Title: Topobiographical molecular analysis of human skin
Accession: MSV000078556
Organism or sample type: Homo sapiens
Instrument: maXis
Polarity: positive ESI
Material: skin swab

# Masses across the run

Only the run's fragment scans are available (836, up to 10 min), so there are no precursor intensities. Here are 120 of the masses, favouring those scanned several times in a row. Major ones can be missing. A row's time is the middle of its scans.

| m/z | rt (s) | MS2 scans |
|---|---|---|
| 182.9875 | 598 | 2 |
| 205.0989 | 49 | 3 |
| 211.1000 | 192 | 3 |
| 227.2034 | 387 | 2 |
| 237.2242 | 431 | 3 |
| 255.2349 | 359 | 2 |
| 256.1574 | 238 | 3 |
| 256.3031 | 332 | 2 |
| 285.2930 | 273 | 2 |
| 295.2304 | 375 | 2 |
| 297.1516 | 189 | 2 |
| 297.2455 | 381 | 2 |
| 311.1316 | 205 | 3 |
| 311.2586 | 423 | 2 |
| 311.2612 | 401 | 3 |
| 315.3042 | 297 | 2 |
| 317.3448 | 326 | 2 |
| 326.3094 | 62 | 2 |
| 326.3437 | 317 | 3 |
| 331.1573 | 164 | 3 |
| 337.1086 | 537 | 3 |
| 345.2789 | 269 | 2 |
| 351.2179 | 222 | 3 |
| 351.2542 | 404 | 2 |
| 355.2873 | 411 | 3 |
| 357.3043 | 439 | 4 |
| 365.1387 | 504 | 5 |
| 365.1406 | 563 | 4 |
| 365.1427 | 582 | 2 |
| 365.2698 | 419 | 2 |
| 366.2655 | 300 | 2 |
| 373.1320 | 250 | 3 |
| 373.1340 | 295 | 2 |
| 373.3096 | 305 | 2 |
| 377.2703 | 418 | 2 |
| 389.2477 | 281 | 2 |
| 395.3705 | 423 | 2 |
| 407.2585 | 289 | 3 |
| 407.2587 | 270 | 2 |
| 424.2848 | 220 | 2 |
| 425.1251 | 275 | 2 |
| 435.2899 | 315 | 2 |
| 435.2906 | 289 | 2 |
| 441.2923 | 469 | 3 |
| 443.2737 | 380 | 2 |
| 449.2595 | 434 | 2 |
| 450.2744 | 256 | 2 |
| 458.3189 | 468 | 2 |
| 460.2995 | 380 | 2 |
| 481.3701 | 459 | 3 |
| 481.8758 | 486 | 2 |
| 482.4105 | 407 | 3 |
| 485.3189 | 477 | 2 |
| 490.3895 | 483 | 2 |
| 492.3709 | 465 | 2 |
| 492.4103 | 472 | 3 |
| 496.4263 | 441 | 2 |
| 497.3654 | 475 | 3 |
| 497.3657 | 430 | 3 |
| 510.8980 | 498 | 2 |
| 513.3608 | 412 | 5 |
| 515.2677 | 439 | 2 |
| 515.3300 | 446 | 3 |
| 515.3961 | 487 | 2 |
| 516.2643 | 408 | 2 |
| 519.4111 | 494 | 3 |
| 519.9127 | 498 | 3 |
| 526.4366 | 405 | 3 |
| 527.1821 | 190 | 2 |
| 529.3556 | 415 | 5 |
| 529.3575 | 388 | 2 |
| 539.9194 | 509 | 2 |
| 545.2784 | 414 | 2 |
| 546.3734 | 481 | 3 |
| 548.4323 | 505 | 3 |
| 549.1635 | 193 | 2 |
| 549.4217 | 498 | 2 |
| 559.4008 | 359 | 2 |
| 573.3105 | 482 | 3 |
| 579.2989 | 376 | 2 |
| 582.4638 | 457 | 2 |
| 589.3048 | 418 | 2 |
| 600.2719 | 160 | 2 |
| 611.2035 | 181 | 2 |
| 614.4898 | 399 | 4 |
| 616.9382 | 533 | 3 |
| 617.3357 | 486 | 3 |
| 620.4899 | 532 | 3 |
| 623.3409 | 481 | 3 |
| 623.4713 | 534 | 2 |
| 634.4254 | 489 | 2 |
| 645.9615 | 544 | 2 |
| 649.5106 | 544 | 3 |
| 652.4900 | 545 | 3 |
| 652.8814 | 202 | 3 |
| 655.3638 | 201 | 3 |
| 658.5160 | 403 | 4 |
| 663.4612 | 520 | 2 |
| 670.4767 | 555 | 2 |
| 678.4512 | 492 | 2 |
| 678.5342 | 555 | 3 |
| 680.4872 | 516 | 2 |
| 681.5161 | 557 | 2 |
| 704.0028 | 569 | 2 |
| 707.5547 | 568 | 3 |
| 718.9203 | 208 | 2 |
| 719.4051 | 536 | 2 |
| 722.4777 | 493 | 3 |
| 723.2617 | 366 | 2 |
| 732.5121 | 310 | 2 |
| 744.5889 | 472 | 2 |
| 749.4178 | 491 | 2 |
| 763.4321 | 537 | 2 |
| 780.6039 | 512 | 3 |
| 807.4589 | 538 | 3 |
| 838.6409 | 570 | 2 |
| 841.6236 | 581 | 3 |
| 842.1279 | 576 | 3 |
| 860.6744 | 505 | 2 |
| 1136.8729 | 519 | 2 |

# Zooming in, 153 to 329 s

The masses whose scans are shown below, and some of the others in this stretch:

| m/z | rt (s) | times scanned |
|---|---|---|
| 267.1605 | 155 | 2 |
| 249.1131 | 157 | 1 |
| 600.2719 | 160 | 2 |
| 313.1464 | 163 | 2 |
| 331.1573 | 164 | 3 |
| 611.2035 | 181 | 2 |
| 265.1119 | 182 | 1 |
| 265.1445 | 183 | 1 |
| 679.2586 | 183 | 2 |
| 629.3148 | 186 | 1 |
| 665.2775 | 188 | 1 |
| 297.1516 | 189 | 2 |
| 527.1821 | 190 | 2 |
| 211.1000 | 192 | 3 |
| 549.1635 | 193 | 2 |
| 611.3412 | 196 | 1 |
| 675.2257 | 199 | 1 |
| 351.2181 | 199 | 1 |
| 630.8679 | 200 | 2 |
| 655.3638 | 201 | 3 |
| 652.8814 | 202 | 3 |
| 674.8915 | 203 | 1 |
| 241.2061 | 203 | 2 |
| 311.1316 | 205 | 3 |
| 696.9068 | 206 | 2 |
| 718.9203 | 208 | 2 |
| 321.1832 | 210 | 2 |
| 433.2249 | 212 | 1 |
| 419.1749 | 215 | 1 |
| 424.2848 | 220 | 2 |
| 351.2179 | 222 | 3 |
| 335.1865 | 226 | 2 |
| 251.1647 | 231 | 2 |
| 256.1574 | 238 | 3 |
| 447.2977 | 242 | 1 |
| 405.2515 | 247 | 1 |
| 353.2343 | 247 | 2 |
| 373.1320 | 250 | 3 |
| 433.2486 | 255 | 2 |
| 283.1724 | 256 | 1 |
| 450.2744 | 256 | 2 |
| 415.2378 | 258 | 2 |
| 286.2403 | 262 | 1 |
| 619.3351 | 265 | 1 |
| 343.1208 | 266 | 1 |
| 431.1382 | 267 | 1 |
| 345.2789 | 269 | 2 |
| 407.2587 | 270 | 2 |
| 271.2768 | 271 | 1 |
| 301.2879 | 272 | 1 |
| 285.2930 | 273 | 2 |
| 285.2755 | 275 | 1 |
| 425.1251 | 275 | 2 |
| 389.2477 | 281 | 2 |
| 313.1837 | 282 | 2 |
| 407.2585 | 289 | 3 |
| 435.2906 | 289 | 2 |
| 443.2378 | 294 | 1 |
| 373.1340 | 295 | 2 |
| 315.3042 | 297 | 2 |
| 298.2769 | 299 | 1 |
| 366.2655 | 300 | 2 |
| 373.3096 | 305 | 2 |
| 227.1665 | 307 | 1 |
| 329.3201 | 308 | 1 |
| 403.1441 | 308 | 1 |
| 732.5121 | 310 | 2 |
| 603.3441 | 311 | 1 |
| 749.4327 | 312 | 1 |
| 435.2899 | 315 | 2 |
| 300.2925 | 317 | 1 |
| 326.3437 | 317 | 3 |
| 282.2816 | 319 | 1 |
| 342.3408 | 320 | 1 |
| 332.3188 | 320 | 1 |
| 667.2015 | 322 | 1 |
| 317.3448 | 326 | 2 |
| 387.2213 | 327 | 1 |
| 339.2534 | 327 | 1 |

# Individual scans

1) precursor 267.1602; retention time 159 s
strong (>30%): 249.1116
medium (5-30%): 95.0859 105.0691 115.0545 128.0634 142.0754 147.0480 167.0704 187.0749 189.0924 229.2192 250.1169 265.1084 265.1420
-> Tentative composition C15H23O4+. This scan alone may not settle the call.

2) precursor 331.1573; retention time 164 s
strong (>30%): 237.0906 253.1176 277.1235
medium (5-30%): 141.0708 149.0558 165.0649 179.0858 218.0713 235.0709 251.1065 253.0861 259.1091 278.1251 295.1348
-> Tentative composition C19H23O5+. Estimated probability 0.59.
Peaks:
277.1235 C19H17O2+ (3 H2O lost)
259.1091 C19H15O+
253.0861 C16H13O3+
251.1065 C17H15O2+
237.0906 C16H13O2+
179.0858 C14H11+ (C5H12O5 lost)
141.0708 C11H9+ (C8H14O5 lost)

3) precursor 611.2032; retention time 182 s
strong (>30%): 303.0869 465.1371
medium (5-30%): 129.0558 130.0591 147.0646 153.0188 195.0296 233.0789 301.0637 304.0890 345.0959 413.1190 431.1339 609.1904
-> Tentatively Hesperidin, COc1ccc(C2CC(=O)c3c(O)cc(OC4OC(COC5OC(C)C(O)C(O)C5O)C(O)C(O)C4O)cc3O2)cc1O or a related isomer (C28H34O15, [M+H]+). Estimated probability 0.64. Class: Flavonoids.
Peaks:
465.1371 C22H25O11+ (C6H10O4 lost)
431.1339 C22H23O9+ (C6H12O6 lost)
413.1190 C22H21O8+ (C6H14O7 lost)
345.0959 C18H17O7+
233.0789 C13H13O4+
195.0296 C9H7O5+
153.0188 C7H5O4+
147.0646 C6H11O4+
129.0558 C6H9O3+

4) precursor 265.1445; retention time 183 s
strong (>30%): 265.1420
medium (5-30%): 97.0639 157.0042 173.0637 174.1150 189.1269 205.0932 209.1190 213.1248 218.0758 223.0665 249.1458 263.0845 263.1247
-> Tentative composition C15H21O4+. This scan alone may not settle the call.

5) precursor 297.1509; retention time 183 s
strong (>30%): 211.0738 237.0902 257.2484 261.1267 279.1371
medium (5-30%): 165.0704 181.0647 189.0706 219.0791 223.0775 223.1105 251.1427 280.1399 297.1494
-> Tentative composition C19H21O3+. Estimated probability 0.61.
Peaks:
297.1494 precursor
279.1371 C19H19O2+ (H2O lost)
261.1267 C19H17O+ (2 H2O lost)
251.1427 C18H19O+ (CH2O2 lost)
237.0902 C16H13O2+ (C3H8O lost)
223.1105 C16H15O+ (C3H6O2 lost)
219.0791 C16H11O+
211.0738 C14H11O2+ (C5H10O lost)
181.0647 C13H9O+ (C6H12O2 lost)
165.0704 C13H9+ (C6H12O3 lost)

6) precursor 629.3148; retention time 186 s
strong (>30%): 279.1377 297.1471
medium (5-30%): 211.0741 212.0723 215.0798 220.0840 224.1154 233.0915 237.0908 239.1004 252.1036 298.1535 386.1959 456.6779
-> Tentative composition C38H45O8+. This scan alone may not settle the call. Estimated probability 0.87.
Peaks:
297.1471 C19H21O3+
279.1377 C19H19O2+
237.0908 C16H13O2+
211.0741 C14H11O2+

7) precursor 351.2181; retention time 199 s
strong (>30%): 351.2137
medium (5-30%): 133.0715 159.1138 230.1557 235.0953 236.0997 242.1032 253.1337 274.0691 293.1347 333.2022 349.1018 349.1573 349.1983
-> Tentative composition C20H31O5+. This scan alone may not settle the call.

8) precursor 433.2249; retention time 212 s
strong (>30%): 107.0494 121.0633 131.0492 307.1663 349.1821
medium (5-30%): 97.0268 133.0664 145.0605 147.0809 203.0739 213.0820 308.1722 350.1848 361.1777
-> C24H33O7+; most likely C24H32O7 as [M+H]+. No structure assigned. This scan alone may not settle the call. Estimated probability 0.83.
Peaks:
361.1777 C24H25O3+
307.1663 C21H23O2+
147.0809 C10H11O+
131.0492 C9H7O+
121.0633 C8H9O+
107.0494 C7H7O+
97.0268 C5H5O2+

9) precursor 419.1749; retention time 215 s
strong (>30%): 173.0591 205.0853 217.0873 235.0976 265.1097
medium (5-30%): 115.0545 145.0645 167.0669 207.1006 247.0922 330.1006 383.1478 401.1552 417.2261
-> [M+H]+ of C22H26O8; best candidate, uncertain: syringaresinol, COc1cc(C2OCC3C(c4cc(OC)c(O)c(OC)c4)OCC23)cc(OC)c1O. Estimated probability 0.58.
Peaks:
401.1552 C22H25O7+ (H2O lost)
383.1478 C22H23O6+ (2 H2O lost)
247.0922 C14H15O4+ (C8H12O4 lost)
235.0976 C13H15O4+ (C9H12O4 lost)
207.1006 C12H15O3+
205.0853 C12H13O3+
173.0591 C11H9O2+
145.0645 C10H9O+
115.0545 C9H7+
Candidates for C22H26O8 [M+H]+, with the chance of each:
syringaresinol, COc1cc(C2OCC3C(c4cc(OC)c(O)c(OC)c4)OCC23)cc(OC)c1O, p=58%
other, p=42%

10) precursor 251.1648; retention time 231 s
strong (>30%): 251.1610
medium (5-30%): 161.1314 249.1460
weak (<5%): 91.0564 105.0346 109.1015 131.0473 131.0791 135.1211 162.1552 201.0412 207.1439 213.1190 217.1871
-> Tentative composition C15H23O3+. This scan alone may not settle the call.

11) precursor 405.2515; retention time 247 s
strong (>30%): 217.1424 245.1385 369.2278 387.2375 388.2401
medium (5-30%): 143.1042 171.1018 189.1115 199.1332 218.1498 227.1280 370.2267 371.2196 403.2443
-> Tentative composition C20H37O8+.
Peaks:
387.2375 C20H35O7+ (H2O lost)
369.2278 C20H33O6+ (2 H2O lost)
245.1385 C12H21O5+ (C8H16O3 lost)
227.1280 C12H19O4+ (C8H18O4 lost)
217.1424 C11H21O4+ (C9H16O4 lost)
199.1332 C11H19O3+
189.1115 C9H17O4+
171.1018 C9H15O3+
143.1042 C8H15O2+

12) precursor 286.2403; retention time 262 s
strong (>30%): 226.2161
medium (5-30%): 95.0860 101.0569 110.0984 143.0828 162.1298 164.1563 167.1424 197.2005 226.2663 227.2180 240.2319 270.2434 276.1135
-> Tentative composition C16H32NO3+. Estimated probability 0.57.
Peaks:
240.2319 C15H30NO+ (CH2O2 lost)
226.2161 C14H28NO+ (C2H4O2 lost)
167.1424 C11H19O+ (C5H13NO2 lost)
95.0860 C7H11+ (C9H21NO3 lost)

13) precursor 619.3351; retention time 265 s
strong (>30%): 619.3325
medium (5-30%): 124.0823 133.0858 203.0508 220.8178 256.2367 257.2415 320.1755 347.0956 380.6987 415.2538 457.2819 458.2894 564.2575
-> Tentative composition C28H52NaO13+. Another ion of the same compound would help confirm this.

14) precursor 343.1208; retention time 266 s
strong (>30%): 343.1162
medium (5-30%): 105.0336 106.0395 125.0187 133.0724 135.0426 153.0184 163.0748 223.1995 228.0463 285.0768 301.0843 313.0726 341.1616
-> Tentative composition C19H19O6+. This scan alone may not settle the call.

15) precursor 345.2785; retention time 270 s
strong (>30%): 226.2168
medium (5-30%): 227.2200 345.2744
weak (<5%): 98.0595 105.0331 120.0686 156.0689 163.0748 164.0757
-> Tentatively CCCCCCCCCCCC(=O)NCCN(CCO)CC(=O)O or a related isomer (C18H36N2O4, [M+H]+). Estimated probability 0.68. Class: Carboxylic acids and derivatives.
Peaks:
345.2744 precursor
226.2168 C14H28NO+ (C4H9NO3 lost)
163.0748 C10H11O2+

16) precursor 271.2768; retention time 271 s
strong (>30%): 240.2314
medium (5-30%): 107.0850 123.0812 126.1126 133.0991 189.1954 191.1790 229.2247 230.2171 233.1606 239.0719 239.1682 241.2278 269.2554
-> Tentatively putrescine-C12:0, CCCCCCCCCCCC(=O)NCCCCN or a related isomer (C16H34N2O, [M+H]+). This scan alone may not settle the call. Estimated probability 0.50.
Peaks:
241.2278 C14H29N2O+ (C2H6 lost)
240.2314 C15H30NO+ (CH5N lost)
229.2247 C13H29N2O+ (C3H6 lost)
189.1954 C10H25N2O+ (C6H10 lost)
133.0991 C10H13+
123.0812 C8H11O+
107.0850 C8H11+

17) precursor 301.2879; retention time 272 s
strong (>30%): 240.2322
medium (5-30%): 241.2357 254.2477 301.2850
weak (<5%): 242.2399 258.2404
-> Tentatively lauramidopropyl dimethylamine oxide, CCCCCCCCCCCC(=O)NCCC[N+](C)(C)[O-] or a related isomer (C17H36N2O2, [M+H]+). Estimated probability 0.63.
Peaks:
301.2850 precursor
254.2477 C16H32NO+ (CH5NO lost)
240.2322 C15H30NO+ (C2H7NO lost)

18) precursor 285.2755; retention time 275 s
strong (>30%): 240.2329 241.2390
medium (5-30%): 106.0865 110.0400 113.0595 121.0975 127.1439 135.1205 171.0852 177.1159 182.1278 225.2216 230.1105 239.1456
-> Tentative composition C18H37O2+. This scan alone may not settle the call. Some main peaks are unassigned, so the spectrum may be mixed.

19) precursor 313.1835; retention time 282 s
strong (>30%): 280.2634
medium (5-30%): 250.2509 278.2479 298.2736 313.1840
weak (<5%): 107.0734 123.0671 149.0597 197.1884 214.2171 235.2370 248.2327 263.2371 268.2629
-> Tentative composition C15H30NaO3S+. Another ion of the same compound would help confirm this. Some main peaks are unassigned, so the spectrum may be mixed.

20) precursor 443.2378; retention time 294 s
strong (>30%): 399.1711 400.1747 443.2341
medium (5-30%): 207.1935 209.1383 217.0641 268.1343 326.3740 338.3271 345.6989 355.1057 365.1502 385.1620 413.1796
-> Tentative composition C28H31N2O3+. Estimated probability 0.56.
Peaks:
443.2341 precursor
413.1796 C26H25N2O3+ (C2H6 lost)
399.1711 C25H23N2O3+ (C3H8 lost)
365.1502 C26H21O2+
268.1343 C17H18NO2+ (C11H13NO lost)
217.0641 C16H9O+

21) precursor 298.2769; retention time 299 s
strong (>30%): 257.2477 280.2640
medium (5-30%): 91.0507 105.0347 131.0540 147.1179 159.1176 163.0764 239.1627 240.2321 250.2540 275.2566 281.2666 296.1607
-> Tentative composition C18H36NO2+. Estimated probability 0.86.
Peaks:
280.2640 C18H34NO+ (H2O lost)
257.2477 C16H33O2+ (C2H3N lost)
250.2540 C17H32N+ (CH4O2 lost)
240.2321 C15H30NO+ (C3H6O lost)
159.1176 C12H15+
147.1179 C11H15+

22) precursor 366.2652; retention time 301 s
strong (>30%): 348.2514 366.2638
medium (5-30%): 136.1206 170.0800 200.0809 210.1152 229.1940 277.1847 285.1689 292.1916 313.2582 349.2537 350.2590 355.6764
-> Tentative composition C21H36NO4+. This scan alone may not settle the call. Estimated probability 0.73.
Peaks:
366.2638 precursor
348.2514 C21H34NO3+ (H2O lost)
292.1916 C17H26NO3+ (C4H10O lost)
229.1940 C17H25+ (C4H11NO4 lost)
170.0800 C8H12NO3+ (C13H24O lost)

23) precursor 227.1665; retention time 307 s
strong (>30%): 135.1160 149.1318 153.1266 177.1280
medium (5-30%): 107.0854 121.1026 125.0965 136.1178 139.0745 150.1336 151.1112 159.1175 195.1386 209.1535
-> Tentatively Methyl dihydrojasmonate, CCCCCC1C(=O)CCC1CC(=O)OC or a related isomer (C13H22O3, [M+H]+). Estimated probability 0.62.
Peaks:
209.1535 C13H21O2+ (H2O lost)
195.1386 C12H19O2+ (CH4O lost)
177.1280 C12H17O+
159.1175 C12H15+
153.1266 C10H17O+ (C3H6O2 lost)
151.1112 C10H15O+ (C3H8O2 lost)
149.1318 C11H17+ (C2H6O3 lost)
139.0745 C8H11O2+ (C5H12O lost)
135.1160 C10H15+ (C3H8O3 lost)
125.0965 C8H13O+ (C5H10O2 lost)
107.0854 C8H11+ (C5H12O3 lost)
Candidates for C13H22O3 [M+H]+, with the chance of each:
Methyl dihydrojasmonate, CCCCCC1C(=O)CCC1CC(=O)OC, p=12%
other, p=88%

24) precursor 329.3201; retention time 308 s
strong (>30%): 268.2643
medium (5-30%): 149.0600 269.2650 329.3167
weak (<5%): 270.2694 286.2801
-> Tentatively N,N-dimethyl-3-(tetradecanoylamino)propan-1-amine oxide, CCCCCCCCCCCCCC(=O)NCCC[N+](C)(C)[O-] or a related isomer (C19H40N2O2, [M+H]+). Estimated probability 0.64.
Peaks:
329.3167 precursor
268.2643 C17H34NO+ (C2H7NO lost)

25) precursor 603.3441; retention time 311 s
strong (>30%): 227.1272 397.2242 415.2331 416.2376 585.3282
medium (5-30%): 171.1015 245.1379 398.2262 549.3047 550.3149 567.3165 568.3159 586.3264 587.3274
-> Tentative composition C30H51O12+.
Peaks:
585.3282 C30H49O11+ (H2O lost)
567.3165 C30H47O10+ (2 H2O lost)
549.3047 C30H45O9+ (3 H2O lost)
415.2331 C21H35O8+ (C9H16O4 lost)
397.2242 C21H33O7+
245.1379 C12H21O5+
227.1272 C12H19O4+
171.1015 C9H15O3+

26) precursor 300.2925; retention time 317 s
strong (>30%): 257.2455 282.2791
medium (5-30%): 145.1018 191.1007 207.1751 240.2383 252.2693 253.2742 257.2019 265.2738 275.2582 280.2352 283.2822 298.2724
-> Tentative composition C18H38NO2+. Estimated probability 0.86.
Peaks:
282.2791 C18H36NO+ (H2O lost)
257.2455 C16H33O2+ (C2H5N lost)
252.2693 C17H34N+ (CH4O2 lost)

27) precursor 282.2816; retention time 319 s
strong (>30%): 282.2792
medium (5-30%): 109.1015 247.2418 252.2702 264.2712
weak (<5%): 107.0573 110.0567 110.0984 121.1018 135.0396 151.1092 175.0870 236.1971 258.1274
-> Tentative composition C18H36NO+.

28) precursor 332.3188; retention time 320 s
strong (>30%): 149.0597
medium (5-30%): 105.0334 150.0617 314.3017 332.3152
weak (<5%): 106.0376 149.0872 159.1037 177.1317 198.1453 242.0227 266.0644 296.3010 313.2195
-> Tentative composition C19H42NO3+. This scan alone may not settle the call.

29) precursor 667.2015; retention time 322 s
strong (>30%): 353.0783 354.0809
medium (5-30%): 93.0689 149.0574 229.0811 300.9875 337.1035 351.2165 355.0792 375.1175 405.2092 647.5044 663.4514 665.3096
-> Tentative composition C32H36NaO14+. This scan alone may not settle the call. Estimated probability 0.78.
Peaks:
351.2165 C20H31O5+
229.0811 C12H14NaO3+

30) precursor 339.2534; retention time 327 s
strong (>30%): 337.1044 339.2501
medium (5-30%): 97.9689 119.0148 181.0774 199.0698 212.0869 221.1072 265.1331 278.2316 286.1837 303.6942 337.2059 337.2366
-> Tentative composition C18H36NaO4+. This scan alone may not settle the call. Some main peaks are unassigned, so the spectrum may be mixed.

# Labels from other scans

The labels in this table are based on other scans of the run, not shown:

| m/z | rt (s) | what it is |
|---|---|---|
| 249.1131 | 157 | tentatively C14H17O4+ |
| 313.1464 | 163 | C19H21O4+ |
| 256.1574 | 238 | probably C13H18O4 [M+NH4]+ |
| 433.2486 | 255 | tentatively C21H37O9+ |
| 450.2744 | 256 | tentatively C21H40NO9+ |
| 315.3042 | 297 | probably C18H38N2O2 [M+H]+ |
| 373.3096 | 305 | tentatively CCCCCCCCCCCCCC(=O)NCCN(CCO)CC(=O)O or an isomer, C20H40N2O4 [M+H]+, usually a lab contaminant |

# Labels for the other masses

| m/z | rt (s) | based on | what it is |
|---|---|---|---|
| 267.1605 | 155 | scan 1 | tentatively C15H23O4+ |
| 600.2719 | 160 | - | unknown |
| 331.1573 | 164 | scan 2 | tentatively C19H23O5+ |
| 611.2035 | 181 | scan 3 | tentatively Hesperidin or an isomer, C28H34O15 [M+H]+ |
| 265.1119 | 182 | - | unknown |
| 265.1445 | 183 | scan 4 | tentatively C15H21O4+ |
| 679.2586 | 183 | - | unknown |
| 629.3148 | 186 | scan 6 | tentatively C38H45O8+ |
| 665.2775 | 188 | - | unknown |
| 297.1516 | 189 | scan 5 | tentatively C19H21O3+ |
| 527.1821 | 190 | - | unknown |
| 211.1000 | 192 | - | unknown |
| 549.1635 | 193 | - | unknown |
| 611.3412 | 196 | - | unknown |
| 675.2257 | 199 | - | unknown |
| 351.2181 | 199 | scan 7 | tentatively C20H31O5+ |
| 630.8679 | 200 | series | probably a PEG-type polymer or detergent, in a series 44.026 Da apart in neutral mass |
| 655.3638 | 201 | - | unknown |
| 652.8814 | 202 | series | probably a PEG-type polymer or detergent, in a series 44.026 Da apart in neutral mass |
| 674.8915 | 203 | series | probably a PEG-type polymer or detergent, in a series 44.026 Da apart in neutral mass |
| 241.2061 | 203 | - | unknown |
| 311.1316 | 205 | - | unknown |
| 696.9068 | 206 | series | probably a PEG-type polymer or detergent, in a series 44.026 Da apart in neutral mass |
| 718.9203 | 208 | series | probably a PEG-type polymer or detergent, in a series 44.026 Da apart in neutral mass |
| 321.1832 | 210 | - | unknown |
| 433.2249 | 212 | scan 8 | probably C24H32O7 [M+H]+ |
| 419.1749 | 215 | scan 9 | tentatively syringaresinol, C22H26O8 [M+H]+ |
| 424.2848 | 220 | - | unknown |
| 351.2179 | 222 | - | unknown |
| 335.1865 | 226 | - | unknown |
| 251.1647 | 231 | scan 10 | tentatively C15H23O3+ |
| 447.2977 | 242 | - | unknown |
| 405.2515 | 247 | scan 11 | tentatively C20H37O8+ |
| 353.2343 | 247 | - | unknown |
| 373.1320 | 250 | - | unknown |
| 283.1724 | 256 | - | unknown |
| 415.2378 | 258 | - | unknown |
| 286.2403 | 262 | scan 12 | tentatively C16H32NO3+ |
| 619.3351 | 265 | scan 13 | tentatively C28H52NaO13+ |
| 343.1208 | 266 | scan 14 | tentatively C19H19O6+ |
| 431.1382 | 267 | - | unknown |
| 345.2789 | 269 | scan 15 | tentatively CCCCCCCCCCCC(=O)NCCN(CCO)CC(=O)O or an isomer, C18H36N2O4 [M+H]+, usually a lab contaminant |
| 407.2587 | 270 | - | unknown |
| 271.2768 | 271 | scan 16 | tentatively putrescine-C12:0 or an isomer, C16H34N2O [M+H]+ |
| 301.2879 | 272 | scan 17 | tentatively lauramidopropyl dimethylamine oxide or an isomer, C17H36N2O2 [M+H]+, usually a lab contaminant |
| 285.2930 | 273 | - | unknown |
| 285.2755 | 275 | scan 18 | tentatively C18H37O2+ (the spectrum may be mixed) |
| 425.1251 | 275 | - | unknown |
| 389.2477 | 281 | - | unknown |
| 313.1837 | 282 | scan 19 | tentatively C15H30NaO3S+ (the spectrum may be mixed) |
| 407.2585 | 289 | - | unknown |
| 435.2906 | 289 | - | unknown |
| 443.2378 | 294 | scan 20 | tentatively C28H31N2O3+ |
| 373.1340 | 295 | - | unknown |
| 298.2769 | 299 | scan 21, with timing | probably [M+H-NH3]+ of the molecule that gives 315.3042 (C18H38N2O2) |
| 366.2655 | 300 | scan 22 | tentatively C21H36NO4+ |
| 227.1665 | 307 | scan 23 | tentatively Methyl dihydrojasmonate or an isomer, C13H22O3 [M+H]+ |
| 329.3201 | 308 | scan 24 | tentatively N,N-dimethyl-3-(tetradecanoylamino)propan-1-amine oxide or an isomer, C19H40N2O2 [M+H]+, usually a lab contaminant |
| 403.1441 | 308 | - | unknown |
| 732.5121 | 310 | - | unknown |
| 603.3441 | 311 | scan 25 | tentatively C30H51O12+ |
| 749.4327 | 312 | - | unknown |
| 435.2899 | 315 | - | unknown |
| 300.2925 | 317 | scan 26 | tentatively C18H38NO2+ |
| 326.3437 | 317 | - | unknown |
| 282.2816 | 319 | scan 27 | tentatively C18H36NO+ |
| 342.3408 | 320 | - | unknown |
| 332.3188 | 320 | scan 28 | tentatively C19H42NO3+ |
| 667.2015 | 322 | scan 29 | tentatively C32H36NaO14+ |
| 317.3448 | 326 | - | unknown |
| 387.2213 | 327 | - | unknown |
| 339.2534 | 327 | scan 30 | tentatively C18H36NaO4+ (the spectrum may be mixed) |

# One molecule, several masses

- At 297 s, 2 masses probably come from one molecule, C18H38N2O2: 315.3042 [M+H]+ and 298.2769 [M+H-NH3]+.